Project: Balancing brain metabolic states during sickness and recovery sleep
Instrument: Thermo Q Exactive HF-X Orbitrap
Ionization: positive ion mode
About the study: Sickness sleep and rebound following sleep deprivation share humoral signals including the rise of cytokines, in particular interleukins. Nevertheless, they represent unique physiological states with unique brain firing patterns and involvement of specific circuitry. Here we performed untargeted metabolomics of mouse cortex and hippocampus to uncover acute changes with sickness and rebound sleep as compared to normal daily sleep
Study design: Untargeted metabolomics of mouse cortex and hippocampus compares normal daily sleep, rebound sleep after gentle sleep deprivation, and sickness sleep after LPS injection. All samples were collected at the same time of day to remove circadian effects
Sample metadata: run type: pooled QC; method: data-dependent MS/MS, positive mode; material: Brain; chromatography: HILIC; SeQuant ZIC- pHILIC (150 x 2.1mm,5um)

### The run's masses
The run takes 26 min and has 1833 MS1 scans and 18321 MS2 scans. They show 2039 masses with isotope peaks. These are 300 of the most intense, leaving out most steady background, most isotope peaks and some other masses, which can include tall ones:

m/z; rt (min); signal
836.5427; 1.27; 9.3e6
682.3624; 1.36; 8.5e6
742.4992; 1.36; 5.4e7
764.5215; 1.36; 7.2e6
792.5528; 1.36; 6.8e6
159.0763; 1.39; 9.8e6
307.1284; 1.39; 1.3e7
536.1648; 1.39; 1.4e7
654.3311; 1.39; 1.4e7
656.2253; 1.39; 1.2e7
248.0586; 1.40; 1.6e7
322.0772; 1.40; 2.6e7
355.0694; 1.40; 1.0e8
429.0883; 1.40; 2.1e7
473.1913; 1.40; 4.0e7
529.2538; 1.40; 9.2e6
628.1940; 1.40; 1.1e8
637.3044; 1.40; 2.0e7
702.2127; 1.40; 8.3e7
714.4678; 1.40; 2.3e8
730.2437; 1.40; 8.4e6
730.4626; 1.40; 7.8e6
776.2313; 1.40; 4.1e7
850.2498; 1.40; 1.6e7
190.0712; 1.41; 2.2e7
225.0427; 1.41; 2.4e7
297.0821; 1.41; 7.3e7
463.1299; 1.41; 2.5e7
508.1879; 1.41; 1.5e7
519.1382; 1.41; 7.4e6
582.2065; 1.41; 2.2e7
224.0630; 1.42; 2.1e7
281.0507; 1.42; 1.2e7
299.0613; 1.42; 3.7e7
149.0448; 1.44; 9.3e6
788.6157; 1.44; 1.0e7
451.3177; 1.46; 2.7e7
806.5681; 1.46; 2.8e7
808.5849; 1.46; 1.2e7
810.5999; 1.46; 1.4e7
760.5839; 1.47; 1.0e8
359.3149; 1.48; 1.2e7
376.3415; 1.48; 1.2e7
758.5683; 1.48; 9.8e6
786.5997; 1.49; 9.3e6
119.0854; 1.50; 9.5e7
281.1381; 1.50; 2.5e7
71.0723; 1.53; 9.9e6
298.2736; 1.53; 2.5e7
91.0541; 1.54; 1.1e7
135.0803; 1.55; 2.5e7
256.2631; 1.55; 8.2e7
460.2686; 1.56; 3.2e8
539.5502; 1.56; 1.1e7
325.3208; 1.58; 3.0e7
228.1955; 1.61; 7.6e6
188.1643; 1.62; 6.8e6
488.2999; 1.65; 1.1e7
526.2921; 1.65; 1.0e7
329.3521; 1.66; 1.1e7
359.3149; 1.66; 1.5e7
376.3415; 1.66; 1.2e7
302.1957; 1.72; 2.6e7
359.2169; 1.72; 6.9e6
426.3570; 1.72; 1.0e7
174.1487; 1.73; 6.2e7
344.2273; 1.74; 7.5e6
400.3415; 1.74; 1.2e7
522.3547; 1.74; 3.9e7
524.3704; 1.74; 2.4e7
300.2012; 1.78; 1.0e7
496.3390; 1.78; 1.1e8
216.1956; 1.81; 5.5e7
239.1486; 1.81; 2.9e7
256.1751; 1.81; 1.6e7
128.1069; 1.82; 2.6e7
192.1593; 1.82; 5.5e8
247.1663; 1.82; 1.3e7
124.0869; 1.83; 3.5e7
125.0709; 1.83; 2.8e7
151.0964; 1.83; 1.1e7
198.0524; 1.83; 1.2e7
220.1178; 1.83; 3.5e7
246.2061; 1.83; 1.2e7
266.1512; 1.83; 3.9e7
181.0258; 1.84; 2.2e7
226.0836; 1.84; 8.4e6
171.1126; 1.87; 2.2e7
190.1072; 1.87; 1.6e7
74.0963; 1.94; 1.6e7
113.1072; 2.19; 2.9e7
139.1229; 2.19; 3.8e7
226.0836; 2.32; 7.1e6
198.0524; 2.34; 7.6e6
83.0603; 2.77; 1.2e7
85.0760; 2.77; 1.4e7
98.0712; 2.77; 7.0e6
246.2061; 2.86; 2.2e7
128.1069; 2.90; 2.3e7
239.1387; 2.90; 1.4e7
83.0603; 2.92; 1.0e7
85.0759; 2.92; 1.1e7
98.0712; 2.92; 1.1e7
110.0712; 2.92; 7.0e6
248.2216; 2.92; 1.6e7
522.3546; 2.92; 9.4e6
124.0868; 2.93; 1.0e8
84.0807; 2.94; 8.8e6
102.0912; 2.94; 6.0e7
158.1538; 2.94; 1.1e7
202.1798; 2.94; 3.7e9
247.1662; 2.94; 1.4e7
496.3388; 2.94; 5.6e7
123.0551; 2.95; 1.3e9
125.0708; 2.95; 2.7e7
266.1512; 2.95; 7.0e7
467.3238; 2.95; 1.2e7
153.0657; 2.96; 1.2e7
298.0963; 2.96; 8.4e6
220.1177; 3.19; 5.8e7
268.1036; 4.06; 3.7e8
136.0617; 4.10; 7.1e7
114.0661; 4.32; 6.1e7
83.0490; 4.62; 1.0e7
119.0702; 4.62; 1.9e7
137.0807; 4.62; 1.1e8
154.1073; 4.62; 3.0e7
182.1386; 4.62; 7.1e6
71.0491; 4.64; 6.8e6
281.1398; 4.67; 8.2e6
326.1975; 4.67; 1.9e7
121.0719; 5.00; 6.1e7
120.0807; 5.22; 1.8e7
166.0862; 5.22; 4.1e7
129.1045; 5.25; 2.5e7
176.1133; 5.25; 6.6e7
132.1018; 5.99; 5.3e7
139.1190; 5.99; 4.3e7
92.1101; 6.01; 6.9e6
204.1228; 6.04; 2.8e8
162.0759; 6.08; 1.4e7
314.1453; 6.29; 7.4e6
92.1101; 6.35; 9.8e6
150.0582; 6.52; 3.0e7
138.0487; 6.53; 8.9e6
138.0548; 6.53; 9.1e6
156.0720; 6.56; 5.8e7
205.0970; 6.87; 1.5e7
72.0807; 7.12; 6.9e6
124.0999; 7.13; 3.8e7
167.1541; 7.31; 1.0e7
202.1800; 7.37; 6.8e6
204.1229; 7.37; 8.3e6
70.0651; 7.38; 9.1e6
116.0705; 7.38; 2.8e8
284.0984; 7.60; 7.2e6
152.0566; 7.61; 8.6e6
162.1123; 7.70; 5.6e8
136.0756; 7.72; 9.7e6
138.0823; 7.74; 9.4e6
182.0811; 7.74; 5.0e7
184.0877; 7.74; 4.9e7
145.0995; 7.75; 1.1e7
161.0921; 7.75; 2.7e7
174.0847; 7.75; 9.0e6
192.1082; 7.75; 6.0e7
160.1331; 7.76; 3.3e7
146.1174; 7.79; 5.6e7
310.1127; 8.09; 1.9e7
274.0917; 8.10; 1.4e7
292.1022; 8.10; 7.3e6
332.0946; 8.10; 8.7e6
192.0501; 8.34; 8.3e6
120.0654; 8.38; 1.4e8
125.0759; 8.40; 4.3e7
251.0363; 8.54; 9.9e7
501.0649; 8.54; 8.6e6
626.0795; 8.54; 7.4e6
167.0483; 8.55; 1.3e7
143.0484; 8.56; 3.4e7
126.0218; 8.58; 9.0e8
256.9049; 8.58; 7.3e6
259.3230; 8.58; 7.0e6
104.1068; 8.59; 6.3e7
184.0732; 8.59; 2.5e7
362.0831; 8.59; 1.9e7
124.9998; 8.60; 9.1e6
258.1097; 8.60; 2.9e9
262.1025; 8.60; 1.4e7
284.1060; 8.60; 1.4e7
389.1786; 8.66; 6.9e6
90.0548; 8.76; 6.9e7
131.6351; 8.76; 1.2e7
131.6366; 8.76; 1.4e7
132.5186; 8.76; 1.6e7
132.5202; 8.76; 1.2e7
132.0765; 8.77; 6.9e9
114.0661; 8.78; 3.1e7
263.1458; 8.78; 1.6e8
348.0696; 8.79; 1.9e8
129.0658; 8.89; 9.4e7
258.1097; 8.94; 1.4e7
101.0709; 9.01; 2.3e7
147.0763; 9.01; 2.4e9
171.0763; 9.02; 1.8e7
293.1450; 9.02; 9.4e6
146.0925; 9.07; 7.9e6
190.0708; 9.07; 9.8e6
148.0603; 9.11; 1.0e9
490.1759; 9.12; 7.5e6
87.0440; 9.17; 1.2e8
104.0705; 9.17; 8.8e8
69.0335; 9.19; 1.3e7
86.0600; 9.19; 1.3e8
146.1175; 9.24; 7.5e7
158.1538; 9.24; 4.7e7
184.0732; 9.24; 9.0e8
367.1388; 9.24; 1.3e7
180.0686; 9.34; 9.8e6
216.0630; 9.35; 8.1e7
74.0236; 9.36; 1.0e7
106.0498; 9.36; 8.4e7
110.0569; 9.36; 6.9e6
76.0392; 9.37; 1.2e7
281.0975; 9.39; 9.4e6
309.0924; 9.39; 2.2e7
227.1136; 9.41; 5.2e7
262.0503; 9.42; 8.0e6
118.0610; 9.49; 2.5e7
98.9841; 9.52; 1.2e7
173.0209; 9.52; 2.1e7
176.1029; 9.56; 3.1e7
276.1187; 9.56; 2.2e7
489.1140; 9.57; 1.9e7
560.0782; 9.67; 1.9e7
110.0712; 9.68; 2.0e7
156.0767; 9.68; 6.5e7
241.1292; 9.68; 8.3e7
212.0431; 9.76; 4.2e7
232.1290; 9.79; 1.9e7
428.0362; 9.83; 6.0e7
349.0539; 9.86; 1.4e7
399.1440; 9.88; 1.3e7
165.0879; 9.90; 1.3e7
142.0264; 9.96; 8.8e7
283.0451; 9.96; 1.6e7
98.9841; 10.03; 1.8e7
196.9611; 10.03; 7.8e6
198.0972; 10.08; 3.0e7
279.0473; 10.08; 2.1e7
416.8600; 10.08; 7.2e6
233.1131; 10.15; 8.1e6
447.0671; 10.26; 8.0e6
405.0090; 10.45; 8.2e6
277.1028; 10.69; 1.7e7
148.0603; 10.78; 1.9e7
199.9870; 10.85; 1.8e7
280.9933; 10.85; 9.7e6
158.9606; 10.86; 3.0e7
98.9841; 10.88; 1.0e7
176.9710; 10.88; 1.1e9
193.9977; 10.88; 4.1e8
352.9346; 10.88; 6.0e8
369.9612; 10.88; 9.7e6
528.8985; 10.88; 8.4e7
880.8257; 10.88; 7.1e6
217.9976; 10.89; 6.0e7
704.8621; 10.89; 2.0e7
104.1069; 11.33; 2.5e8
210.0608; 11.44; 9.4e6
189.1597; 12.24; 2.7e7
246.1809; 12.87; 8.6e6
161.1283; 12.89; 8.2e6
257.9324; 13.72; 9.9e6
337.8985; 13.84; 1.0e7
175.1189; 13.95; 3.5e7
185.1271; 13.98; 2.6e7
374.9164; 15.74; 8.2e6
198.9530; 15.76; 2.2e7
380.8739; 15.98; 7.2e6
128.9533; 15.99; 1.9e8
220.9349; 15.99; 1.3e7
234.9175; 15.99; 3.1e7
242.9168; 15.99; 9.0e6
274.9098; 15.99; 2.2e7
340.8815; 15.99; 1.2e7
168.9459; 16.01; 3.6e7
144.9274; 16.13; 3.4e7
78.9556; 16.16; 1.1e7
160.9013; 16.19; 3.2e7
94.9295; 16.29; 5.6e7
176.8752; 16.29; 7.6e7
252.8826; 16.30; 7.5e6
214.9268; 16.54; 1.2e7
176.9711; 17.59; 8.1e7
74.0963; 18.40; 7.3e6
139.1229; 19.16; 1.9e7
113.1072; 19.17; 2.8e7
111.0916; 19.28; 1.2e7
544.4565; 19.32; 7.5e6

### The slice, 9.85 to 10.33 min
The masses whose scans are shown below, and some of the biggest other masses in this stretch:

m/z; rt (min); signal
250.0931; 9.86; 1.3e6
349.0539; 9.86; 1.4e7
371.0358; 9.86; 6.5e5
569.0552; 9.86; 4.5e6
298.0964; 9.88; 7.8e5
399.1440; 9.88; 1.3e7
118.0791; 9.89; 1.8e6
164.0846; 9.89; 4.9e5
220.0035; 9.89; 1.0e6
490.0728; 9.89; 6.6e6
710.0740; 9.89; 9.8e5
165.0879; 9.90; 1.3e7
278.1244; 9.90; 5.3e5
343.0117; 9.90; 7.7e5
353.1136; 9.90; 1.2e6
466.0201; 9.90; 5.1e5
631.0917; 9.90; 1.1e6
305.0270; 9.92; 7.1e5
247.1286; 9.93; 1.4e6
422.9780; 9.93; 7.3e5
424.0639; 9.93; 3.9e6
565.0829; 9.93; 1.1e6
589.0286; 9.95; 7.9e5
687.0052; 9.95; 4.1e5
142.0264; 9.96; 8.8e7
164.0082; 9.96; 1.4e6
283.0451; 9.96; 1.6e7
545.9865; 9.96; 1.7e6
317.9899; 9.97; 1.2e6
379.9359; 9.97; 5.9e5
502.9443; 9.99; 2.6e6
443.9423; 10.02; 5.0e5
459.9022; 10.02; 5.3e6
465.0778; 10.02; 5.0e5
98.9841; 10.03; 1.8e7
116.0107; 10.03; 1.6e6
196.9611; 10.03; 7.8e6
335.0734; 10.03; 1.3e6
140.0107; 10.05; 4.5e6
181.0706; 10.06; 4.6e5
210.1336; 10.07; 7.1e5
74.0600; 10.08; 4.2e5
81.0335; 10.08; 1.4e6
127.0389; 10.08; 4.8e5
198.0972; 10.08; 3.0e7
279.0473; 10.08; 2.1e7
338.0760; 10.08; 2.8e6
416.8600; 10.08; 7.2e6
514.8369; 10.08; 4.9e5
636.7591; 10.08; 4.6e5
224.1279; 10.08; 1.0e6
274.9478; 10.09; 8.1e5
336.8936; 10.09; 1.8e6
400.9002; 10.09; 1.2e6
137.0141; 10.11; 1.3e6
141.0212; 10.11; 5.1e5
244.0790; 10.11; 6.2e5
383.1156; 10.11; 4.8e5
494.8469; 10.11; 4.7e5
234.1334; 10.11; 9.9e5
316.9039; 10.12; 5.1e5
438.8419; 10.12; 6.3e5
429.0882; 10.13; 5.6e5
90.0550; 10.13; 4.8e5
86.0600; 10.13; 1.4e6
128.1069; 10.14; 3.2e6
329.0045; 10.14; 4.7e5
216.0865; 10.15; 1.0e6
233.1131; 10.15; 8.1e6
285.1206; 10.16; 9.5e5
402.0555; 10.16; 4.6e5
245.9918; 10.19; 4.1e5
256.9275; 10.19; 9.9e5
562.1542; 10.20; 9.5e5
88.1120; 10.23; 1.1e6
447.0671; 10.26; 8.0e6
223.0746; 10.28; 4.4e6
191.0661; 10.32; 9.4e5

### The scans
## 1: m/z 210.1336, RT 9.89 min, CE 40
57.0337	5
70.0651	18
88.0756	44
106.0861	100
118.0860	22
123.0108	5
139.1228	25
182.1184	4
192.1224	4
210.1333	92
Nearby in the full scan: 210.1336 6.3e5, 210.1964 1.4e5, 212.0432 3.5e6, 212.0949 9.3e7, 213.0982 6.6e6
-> Ion formula C8H20NO5+; adduct and structure open. Likely class: Organonitrogen compounds.
Peak assignments: 210.1333 C8H20NO5+ (precursor); 192.1224 C8H18NO4+ loss of H2O; 118.0860 C5H12NO2+ loss of C3H8O3; 106.0861 C4H12NO2+ loss of C4H8O3; 88.0756 C4H10NO+ loss of C4H10O4; 70.0651 C4H8N+; 57.0337 C3H5O+

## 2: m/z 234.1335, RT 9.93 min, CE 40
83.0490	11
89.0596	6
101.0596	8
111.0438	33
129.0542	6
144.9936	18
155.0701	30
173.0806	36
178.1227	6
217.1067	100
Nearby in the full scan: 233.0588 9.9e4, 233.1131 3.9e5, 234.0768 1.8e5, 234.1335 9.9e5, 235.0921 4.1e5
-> Ion formula C10H20NO5+; adduct and structure open.
Peak assignments: 217.1067 C10H17O5+ loss of NH3; 173.0806 C8H13O4+ loss of C2H7NO; 155.0701 C8H11O3+; 129.0542 C6H9O3+ loss of C4H11NO2; 111.0438 C6H7O2+; 101.0596 C5H9O2+ loss of C5H11NO3; 89.0596 C4H9O2+ loss of C6H11NO3; 83.0490 C5H7O+ loss of C5H13NO4

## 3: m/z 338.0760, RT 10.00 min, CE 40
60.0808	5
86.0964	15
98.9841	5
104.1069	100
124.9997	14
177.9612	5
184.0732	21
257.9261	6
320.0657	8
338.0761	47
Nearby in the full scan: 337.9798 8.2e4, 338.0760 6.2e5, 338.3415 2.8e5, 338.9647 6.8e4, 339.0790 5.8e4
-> Formula candidates: C8H22NO9P2+ 0.62; C13H18NNaO6P+ 0.16. If right, neutral C8H21NO9P2, [M+H]+. Under C8H22NO9P2+: fragment formulas: 320.0657 C8H20NO8P2+, 184.0732 C5H15NO4P+, 124.9997 C2H6O4P+, 104.1069 C5H14NO+, 98.9841 H4O4P+, 86.0964 C5H12N+, 60.0808 C3H10N+. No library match.

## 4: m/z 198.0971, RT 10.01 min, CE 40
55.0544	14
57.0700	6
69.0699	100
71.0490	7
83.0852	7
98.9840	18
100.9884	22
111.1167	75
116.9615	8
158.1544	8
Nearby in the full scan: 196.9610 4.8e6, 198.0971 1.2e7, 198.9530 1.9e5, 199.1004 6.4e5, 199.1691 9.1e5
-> Ion formula probably C6H16NO6+.

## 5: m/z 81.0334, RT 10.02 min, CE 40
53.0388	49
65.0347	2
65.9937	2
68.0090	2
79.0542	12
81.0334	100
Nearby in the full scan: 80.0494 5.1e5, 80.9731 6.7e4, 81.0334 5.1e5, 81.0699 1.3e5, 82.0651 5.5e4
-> Ion formula C5H5O+; adduct and structure open.
Peak assignments: 81.0334 C5H5O+ (precursor); 53.0388 C4H5+ loss of CO

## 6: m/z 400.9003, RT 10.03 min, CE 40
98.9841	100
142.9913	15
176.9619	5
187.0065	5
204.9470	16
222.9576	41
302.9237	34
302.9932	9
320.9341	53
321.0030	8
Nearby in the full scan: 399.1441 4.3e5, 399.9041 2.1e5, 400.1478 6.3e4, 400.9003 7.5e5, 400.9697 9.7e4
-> Likely inorganic or metal-containing ion.

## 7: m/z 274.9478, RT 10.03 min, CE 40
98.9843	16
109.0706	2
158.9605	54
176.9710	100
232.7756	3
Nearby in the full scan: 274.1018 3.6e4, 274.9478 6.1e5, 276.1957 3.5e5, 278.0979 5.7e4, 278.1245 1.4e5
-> Precursor loses H3PO4 to 176.9710. Formula candidates: C6H6NaO7P2+ 0.18. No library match.

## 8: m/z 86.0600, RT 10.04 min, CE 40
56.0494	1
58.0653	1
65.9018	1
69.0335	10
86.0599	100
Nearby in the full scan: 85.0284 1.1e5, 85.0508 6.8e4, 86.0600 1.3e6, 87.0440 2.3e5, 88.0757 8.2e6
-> Ion formula C4H8NO+; adduct and structure open.
Peak assignments: 86.0599 C4H8NO+ (precursor); 69.0335 C4H5O+ loss of NH3; 58.0653 C3H8N+ loss of CO; 56.0494 C3H6N+ loss of CH2O

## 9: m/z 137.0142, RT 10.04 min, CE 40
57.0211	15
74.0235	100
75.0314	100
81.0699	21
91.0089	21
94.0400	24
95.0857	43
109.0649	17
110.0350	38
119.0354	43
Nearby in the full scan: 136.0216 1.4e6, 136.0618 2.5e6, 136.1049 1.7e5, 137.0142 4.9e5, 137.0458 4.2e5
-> Low-mass fragments fit 74.0235 C2H4NO2+. Formula: undetermined. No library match. The spectrum may be mixed.

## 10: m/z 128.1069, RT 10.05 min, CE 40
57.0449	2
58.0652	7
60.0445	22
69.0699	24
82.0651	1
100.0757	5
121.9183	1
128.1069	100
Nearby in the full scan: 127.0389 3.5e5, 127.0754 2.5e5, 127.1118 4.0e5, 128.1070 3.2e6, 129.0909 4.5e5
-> Ion formula C7H14NO+; adduct and structure open.
Peak assignments: 128.1069 C7H14NO+ (precursor); 100.0757 C5H10NO+ loss of C2H4; 82.0651 C5H8N+ loss of C2H6O; 69.0699 C5H9+ loss of C2H5NO; 60.0445 C2H6NO+ loss of C5H8; 58.0652 C3H8N+ loss of C4H6O

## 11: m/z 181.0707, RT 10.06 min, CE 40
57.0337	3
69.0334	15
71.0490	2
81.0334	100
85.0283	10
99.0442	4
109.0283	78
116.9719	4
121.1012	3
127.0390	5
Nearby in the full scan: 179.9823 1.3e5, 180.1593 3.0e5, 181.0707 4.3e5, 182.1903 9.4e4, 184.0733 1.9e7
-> Elutes with scan 4, and the two masses fit one molecule, C6H12O6, as [M+NH4]+ there and [M+H]+ here. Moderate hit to myo-Inositol, OC1C(O)C(O)C(O)C(O)C1O; C6H12O6 as [M+H]+. The formula is firmer than the structure. Compound class: Organooxygen compounds.
Peak assignments: 127.0390 C6H7O3+ loss of 3 H2O; 109.0283 C6H5O2+; 99.0442 C5H7O2+; 85.0283 C4H5O2+; 81.0334 C5H5O+; 71.0490 C4H7O+ loss of C2H6O5; 69.0334 C4H5O+; 57.0337 C3H5O+ loss of C3H8O5

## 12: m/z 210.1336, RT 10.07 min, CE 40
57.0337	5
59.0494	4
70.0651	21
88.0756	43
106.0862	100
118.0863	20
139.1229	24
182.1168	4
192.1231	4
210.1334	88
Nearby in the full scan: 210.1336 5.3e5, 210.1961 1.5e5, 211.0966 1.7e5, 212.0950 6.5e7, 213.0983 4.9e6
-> [M+H]+ of C8H19NO5; probably bis-tris, OCCN(CCO)C(CO)(CO)CO or a near isomer. Likely class: Organonitrogen compounds.
Peak assignments: 210.1334 C8H20NO5+ (precursor); 192.1231 C8H18NO4+ loss of H2O; 118.0863 C5H12NO2+ loss of C3H8O3; 106.0862 C4H12NO2+ loss of C4H8O3; 88.0756 C4H10NO+ loss of C4H10O4; 70.0651 C4H8N+; 57.0337 C3H5O+
Possible structures for C8H19NO5 [M+H]+ (probability): bis-tris, OCCN(CCO)C(CO)(CO)CO, p=43%; something else, p=57%

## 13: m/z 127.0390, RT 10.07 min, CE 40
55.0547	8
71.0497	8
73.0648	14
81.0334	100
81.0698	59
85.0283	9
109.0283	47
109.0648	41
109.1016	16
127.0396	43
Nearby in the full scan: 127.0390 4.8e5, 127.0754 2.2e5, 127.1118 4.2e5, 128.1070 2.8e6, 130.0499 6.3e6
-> Ion formula C6H7O3+; adduct and structure open.
Peak assignments: 127.0396 C6H7O3+ (precursor); 109.0283 C6H5O2+ loss of H2O; 85.0283 C4H5O2+ loss of C2H2O; 81.0334 C5H5O+ loss of CH2O2; 71.0497 C4H7O+ loss of C2O2; 55.0547 C4H7+ loss of C2O3

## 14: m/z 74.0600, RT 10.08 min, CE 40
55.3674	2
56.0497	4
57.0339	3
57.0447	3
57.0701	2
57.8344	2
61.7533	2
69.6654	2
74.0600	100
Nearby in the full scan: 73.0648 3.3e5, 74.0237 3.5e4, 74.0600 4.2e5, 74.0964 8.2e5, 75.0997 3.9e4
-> Likely formula C3H7NO ([M+H]+, ion C3H8NO+). The spectrum may be mixed.

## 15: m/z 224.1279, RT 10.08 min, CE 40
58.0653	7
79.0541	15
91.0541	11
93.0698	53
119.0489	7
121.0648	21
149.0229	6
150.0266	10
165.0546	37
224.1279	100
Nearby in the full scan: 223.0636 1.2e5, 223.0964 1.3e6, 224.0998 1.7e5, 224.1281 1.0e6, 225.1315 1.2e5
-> Ion formula C12H18NO3+; adduct and structure open.
Peak assignments: 224.1279 C12H18NO3+ (precursor); 165.0546 C9H9O3+ loss of C3H9N; 121.0648 C8H9O+ loss of C4H9NO2; 119.0489 C8H7O+ loss of C4H11NO2; 93.0698 C7H9+ loss of C5H9NO3; 91.0541 C7H7+ loss of C5H11NO3; 79.0541 C6H7+ loss of C6H11NO3; 58.0653 C3H8N+ loss of C9H10O3
Possible structures for C12H18NO3 [M]+ (probability): tyrosine betaine, C[N+](C)(C)C(Cc1ccc(O)cc1)C(=O)O, p=10%; C[N+](C)(C)CC(OC(=O)O)c1ccccc1 (in silico), p=5%; something else, p=85%

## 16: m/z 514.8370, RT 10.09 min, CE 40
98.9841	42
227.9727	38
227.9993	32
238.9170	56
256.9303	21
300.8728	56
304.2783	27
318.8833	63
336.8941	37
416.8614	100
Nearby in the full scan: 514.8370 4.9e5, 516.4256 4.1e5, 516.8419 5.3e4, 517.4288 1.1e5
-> Likely inorganic or metal-containing ion.

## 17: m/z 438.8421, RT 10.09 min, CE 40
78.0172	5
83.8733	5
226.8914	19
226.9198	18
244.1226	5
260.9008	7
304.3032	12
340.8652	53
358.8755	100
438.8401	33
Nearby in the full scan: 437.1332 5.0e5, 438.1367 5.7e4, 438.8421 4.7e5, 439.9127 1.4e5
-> Likely inorganic or metal-containing ion.

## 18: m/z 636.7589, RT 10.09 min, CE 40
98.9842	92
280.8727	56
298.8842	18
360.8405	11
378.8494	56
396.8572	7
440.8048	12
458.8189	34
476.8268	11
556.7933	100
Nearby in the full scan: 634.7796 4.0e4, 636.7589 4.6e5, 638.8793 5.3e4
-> Likely inorganic or metal-containing ion.

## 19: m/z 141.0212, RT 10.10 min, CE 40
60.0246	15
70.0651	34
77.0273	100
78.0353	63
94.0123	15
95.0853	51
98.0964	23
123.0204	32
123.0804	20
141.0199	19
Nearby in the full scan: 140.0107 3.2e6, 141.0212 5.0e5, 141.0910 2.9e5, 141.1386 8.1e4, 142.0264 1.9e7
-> Formula: undetermined. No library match.

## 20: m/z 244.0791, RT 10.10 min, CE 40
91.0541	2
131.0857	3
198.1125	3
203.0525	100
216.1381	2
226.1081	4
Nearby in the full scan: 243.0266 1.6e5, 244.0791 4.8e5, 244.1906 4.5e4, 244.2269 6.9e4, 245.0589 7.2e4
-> Formula candidates: C14H14NOS+ 0.92. If right, neutral C14H13NOS, [M+H]+. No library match.

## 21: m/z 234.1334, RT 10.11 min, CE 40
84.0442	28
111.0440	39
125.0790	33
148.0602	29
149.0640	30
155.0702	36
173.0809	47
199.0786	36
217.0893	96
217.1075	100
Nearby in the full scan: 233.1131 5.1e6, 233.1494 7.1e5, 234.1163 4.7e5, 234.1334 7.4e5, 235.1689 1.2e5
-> Ion formula C10H20NO5+; adduct and structure open.
Peak assignments: 217.1075 C10H17O5+ loss of NH3; 173.0809 C8H13O4+ loss of C2H7NO; 155.0702 C8H11O3+; 148.0602 C5H10NO4+ loss of C5H10O; 111.0440 C6H7O2+; 84.0442 C4H6NO+ loss of C6H14O4
Possible structures (probability): Hopantenic acid, CC(C)(CO)C(O)C(=O)NCCCC(=O)O as [M+H]+, p=26%; Lactone G (AA-DEG), O=C1CCCCC(=O)OCCOCCO1 as [M+NH4]+, p=17%; 2-amino-5-(5-hydroxypentoxy)-5-oxopentanoic acid, NC(CCC(=O)OCCCCCO)C(=O)O as [M+H]+, p=5%; something else, p=52%

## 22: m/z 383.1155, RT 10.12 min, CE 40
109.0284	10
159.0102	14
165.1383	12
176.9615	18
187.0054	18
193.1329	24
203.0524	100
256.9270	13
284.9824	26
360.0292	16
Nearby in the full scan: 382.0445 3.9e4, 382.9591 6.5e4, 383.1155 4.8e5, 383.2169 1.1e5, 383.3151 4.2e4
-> Appears at about the same time as scan 11, and the two masses fit one molecule, C6H12O6, as [M+H]+ there and [2M+Na]+ here. So this ion is probably C12H24NaO12+.

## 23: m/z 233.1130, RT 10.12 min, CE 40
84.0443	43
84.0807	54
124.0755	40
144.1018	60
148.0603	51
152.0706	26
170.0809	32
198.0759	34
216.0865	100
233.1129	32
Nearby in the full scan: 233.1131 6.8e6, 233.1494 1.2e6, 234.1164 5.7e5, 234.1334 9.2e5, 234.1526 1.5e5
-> [M+H]+ of C9H16N2O5; best candidate, uncertain: 2-(4-aminobutanoylamino)pentanedioic acid, NCCCC(=O)NC(CCC(=O)O)C(=O)O. Likely class: Carboxylic acids and derivatives.
Peak assignments: 233.1129 C9H17N2O5+ (precursor); 216.0865 C9H14NO5+ loss of NH3; 198.0759 C9H12NO4+ loss of H2O + NH3; 170.0809 C8H12NO3+ loss of CH5NO2; 152.0706 C8H10NO2+; 148.0603 C5H10NO4+ loss of C4H7NO; 144.1018 C7H14NO2+ loss of C2H3NO3; 124.0755 C7H10NO+ loss of C2H7NO4; 84.0807 C5H10N+ loss of C4H7NO5; 84.0443 C4H6NO+ loss of C5H11NO4
Possible structures for C9H16N2O5 [M+H]+ (probability): 2-(4-aminobutanoylamino)pentanedioic acid, NCCCC(=O)NC(CCC(=O)O)C(=O)O, p=61%; gamma-Glutamyl-GABA, NC(CCC(=O)NCCCC(=O)O)C(=O)O, p=4%; something else, p=35%

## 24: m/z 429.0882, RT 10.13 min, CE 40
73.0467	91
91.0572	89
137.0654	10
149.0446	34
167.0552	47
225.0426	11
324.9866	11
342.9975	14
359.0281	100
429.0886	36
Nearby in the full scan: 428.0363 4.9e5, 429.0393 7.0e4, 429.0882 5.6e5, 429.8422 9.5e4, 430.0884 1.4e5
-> Likely siloxane background ion.

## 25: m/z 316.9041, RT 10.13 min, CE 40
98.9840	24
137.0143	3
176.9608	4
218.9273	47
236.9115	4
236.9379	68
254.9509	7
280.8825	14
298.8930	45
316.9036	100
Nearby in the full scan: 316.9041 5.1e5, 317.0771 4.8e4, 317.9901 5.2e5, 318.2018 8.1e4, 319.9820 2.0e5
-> Likely inorganic or metal-containing ion.

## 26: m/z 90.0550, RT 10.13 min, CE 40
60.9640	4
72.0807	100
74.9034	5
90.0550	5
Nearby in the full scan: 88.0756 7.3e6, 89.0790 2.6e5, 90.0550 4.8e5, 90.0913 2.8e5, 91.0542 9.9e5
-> Ion formula probably C3H8NO2+. May be an in-source fragment. Some main peaks are unassigned, so the spectrum may be mixed.

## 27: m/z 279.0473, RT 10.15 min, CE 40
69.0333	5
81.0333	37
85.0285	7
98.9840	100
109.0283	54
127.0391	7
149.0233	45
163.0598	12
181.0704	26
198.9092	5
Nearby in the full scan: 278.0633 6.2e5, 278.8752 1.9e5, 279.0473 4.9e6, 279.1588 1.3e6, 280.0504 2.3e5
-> Likely formula C6H15O10P ([M+H]+, ion C6H16O10P+).
Peak assignments: 181.0704 C6H13O6+ loss of H3PO4; 127.0391 C6H7O3+; 109.0283 C6H5O2+; 98.9840 H4O4P+ loss of C6H12O6; 85.0285 C4H5O2+; 81.0333 C5H5O+; 69.0333 C4H5O+
Possible structures for C6H15O10P [M+H]+ (probability): O=P(O)(O)OC(O)C(O)C(O)C(O)C(O)CO, p=15%; O=P(O)(O)OCC(O)C(O)C(O)C(O)C(O)O (in silico), p=11%; something else, p=74%

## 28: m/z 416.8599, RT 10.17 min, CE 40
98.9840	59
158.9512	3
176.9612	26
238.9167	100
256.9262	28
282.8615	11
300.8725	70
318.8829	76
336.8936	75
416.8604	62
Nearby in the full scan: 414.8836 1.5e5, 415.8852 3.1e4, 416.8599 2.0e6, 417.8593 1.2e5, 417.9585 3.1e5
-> Likely inorganic or metal-containing ion.

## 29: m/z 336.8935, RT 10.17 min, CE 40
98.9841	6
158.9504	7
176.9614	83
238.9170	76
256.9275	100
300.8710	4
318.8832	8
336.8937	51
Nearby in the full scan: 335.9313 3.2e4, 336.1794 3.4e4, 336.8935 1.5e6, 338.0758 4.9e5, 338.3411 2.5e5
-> Likely inorganic or metal-containing ion.

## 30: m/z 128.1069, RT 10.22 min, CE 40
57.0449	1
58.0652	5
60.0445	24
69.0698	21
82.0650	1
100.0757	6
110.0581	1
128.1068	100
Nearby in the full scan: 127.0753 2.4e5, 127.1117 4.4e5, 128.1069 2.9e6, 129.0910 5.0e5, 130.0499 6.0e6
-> Ion formula C7H14NO+; adduct and structure open.
Peak assignments: 128.1068 C7H14NO+ (precursor); 100.0757 C5H10NO+ loss of C2H4; 82.0650 C5H8N+ loss of C2H6O; 69.0698 C5H9+ loss of C2H5NO; 60.0445 C2H6NO+ loss of C5H8; 58.0652 C3H8N+ loss of C4H6O

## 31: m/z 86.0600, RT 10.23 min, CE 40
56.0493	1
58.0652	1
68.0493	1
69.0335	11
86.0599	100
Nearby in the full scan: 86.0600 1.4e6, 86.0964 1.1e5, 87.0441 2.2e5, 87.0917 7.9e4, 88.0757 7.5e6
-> Ion formula C4H8NO+; adduct and structure open.
Peak assignments: 86.0599 C4H8NO+ (precursor); 69.0335 C4H5O+ loss of NH3; 68.0493 C4H6N+ loss of H2O; 58.0652 C3H8N+ loss of CO; 56.0493 C3H6N+ loss of CH2O

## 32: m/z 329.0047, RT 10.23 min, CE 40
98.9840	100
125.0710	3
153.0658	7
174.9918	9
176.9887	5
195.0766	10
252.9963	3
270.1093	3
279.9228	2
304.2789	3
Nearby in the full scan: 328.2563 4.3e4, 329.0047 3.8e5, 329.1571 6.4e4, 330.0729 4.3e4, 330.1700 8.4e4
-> Ion formula probably C9H19Cl3O4P+. Likely class: Organic phosphoric acids and derivatives. What was isolated is the M+2 isotope of that ion.

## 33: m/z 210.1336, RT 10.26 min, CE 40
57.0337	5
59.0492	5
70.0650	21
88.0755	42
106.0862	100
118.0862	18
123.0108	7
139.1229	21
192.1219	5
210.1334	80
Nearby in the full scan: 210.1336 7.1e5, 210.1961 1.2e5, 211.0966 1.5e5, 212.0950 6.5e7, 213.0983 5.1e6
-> Ion formula C8H20NO5+; adduct and structure open. Likely class: Organonitrogen compounds.
Peak assignments: 210.1334 C8H20NO5+ (precursor); 192.1219 C8H18NO4+ loss of H2O; 118.0862 C5H12NO2+ loss of C3H8O3; 106.0862 C4H12NO2+ loss of C4H8O3; 88.0755 C4H10NO+ loss of C4H10O4; 70.0650 C4H8N+; 59.0492 C3H7O+ loss of C5H13NO4; 57.0337 C3H5O+

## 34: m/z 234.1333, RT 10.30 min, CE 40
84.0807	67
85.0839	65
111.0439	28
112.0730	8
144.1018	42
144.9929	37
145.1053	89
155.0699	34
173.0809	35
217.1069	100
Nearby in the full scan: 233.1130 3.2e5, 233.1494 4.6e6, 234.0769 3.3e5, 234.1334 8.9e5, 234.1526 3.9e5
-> Ion formula C10H20NO5+; adduct and structure open.
Peak assignments: 217.1069 C10H17O5+ loss of NH3; 173.0809 C8H13O4+ loss of C2H7NO; 155.0699 C8H11O3+; 144.1018 C7H14NO2+ loss of C3H6O3; 111.0439 C6H7O2+; 84.0807 C5H10N+ loss of C5H10O5
Possible structures (probability): Lactone G (AA-DEG), O=C1CCCCC(=O)OCCOCCO1 as [M+NH4]+, p=11%; Hopantenic acid, CC(C)(CO)C(O)C(=O)NCCCC(=O)O as [M+H]+, p=6%; something else, p=83%

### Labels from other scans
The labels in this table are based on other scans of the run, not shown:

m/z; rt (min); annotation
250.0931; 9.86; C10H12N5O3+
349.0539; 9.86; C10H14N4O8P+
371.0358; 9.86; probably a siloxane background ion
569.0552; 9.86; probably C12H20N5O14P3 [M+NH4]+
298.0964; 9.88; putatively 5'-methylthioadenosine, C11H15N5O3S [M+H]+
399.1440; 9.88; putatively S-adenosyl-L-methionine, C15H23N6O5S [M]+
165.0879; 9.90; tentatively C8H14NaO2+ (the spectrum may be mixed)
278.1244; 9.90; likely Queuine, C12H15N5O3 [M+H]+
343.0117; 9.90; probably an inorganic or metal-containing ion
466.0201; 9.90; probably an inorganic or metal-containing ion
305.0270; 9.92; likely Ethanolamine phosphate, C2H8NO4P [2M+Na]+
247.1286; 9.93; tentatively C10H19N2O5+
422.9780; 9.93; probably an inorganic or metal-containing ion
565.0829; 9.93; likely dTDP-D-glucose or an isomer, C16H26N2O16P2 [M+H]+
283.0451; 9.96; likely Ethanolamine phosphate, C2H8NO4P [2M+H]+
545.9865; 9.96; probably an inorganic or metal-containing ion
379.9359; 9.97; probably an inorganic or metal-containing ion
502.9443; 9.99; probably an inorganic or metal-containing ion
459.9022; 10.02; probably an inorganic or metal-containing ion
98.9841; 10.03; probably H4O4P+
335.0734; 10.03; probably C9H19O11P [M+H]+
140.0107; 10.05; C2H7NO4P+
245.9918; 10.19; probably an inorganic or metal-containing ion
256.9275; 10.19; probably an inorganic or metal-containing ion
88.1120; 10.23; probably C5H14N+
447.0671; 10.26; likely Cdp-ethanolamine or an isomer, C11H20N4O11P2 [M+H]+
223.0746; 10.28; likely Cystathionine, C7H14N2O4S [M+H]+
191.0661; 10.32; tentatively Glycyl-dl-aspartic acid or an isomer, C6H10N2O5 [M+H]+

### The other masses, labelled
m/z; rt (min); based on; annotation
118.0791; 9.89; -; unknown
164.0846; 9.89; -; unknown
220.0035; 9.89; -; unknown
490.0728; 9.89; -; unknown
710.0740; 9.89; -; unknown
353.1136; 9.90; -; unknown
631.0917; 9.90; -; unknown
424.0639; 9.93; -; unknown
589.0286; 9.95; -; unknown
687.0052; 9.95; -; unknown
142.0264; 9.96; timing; probably [M+H]+ of the molecule that gives 283.0451 (likely Ethanolamine phosphate)
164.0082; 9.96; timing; probably [M+Na]+ of the molecule that gives 283.0451 (likely Ethanolamine phosphate)
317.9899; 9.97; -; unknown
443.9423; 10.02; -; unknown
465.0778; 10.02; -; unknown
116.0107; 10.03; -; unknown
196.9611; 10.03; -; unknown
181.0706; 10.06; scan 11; tentatively myo-Inositol or an isomer, C6H12O6 [M+H]+
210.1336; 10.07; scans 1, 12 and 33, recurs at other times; likely bis-tris or an isomer, C8H19NO5 [M+H]+, usually a lab contaminant (perhaps background, or a peak's tail)
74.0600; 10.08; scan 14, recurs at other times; probably C3H7NO [M+H]+ (the spectrum may be mixed) (perhaps background, or a peak's tail)
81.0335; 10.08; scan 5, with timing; C5H5O+, probably an in-source fragment of the molecule that gives 279.0473 (C6H15O10P)
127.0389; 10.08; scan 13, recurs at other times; C6H7O3+ (perhaps background, or a peak's tail)
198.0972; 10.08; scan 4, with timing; probably [M+NH4]+ of the molecule that gives 181.0706 (tentatively myo-Inositol or an isomer)
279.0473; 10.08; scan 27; probably C6H15O10P [M+H]+
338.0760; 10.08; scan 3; unknown
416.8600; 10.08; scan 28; probably an inorganic or metal-containing ion
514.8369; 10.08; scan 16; probably an inorganic or metal-containing ion
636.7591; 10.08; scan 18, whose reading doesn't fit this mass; unknown
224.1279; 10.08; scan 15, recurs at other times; C12H18NO3+ (perhaps background, or a peak's tail)
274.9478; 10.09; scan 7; unknown
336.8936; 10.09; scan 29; probably an inorganic or metal-containing ion
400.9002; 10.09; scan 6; probably an inorganic or metal-containing ion
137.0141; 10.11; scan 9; unknown
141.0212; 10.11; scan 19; unknown
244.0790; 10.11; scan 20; unknown
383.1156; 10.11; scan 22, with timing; probably [2M+Na]+ of the molecule that gives 181.0706 (tentatively myo-Inositol or an isomer)
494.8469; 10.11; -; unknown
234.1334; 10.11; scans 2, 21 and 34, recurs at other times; C10H20NO5+ (perhaps background, or a peak's tail)
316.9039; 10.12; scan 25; probably an inorganic or metal-containing ion
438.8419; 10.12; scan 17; probably an inorganic or metal-containing ion
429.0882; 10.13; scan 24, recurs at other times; probably a siloxane background ion (perhaps background, or a peak's tail)
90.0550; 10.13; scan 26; tentatively C3H8NO2+ (the spectrum may be mixed)
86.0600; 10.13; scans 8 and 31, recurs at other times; C4H8NO+ (perhaps background, or a peak's tail)
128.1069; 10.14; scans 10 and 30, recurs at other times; C7H14NO+ (perhaps background, or a peak's tail)
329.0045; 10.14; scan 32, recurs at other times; perhaps an isotope peak of C9H19Cl3O4P+ (perhaps background, or a peak's tail)
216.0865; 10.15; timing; probably an in-source fragment of the molecule that gives 233.1131 (tentatively 2-(4-aminobutanoylamino)pentanedioic acid)
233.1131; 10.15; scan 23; tentatively 2-(4-aminobutanoylamino)pentanedioic acid, C9H16N2O5 [M+H]+
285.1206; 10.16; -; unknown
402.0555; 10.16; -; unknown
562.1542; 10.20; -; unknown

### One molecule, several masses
- At 9.96 min, 3 masses probably come from one molecule, likely Ethanolamine phosphate (C2H8NO4P): 283.0451 [2M+H]+, 142.0264 [M+H]+ and 164.0082 [M+Na]+.
- At 10.06 min, 3 masses probably come from one molecule, tentatively myo-Inositol or an isomer (C6H12O6): 181.0706 [M+H]+, 198.0972 [M+NH4]+ and 383.1156 [2M+Na]+.
- At 10.08 min, 2 masses probably come from one molecule, C6H15O10P: 279.0473 [M+H]+ and 81.0335 fragment.
- At 10.15 min, 2 masses probably come from one molecule, tentatively 2-(4-aminobutanoylamino)pentanedioic acid (C9H16N2O5): 233.1131 [M+H]+ and 216.0865 fragment.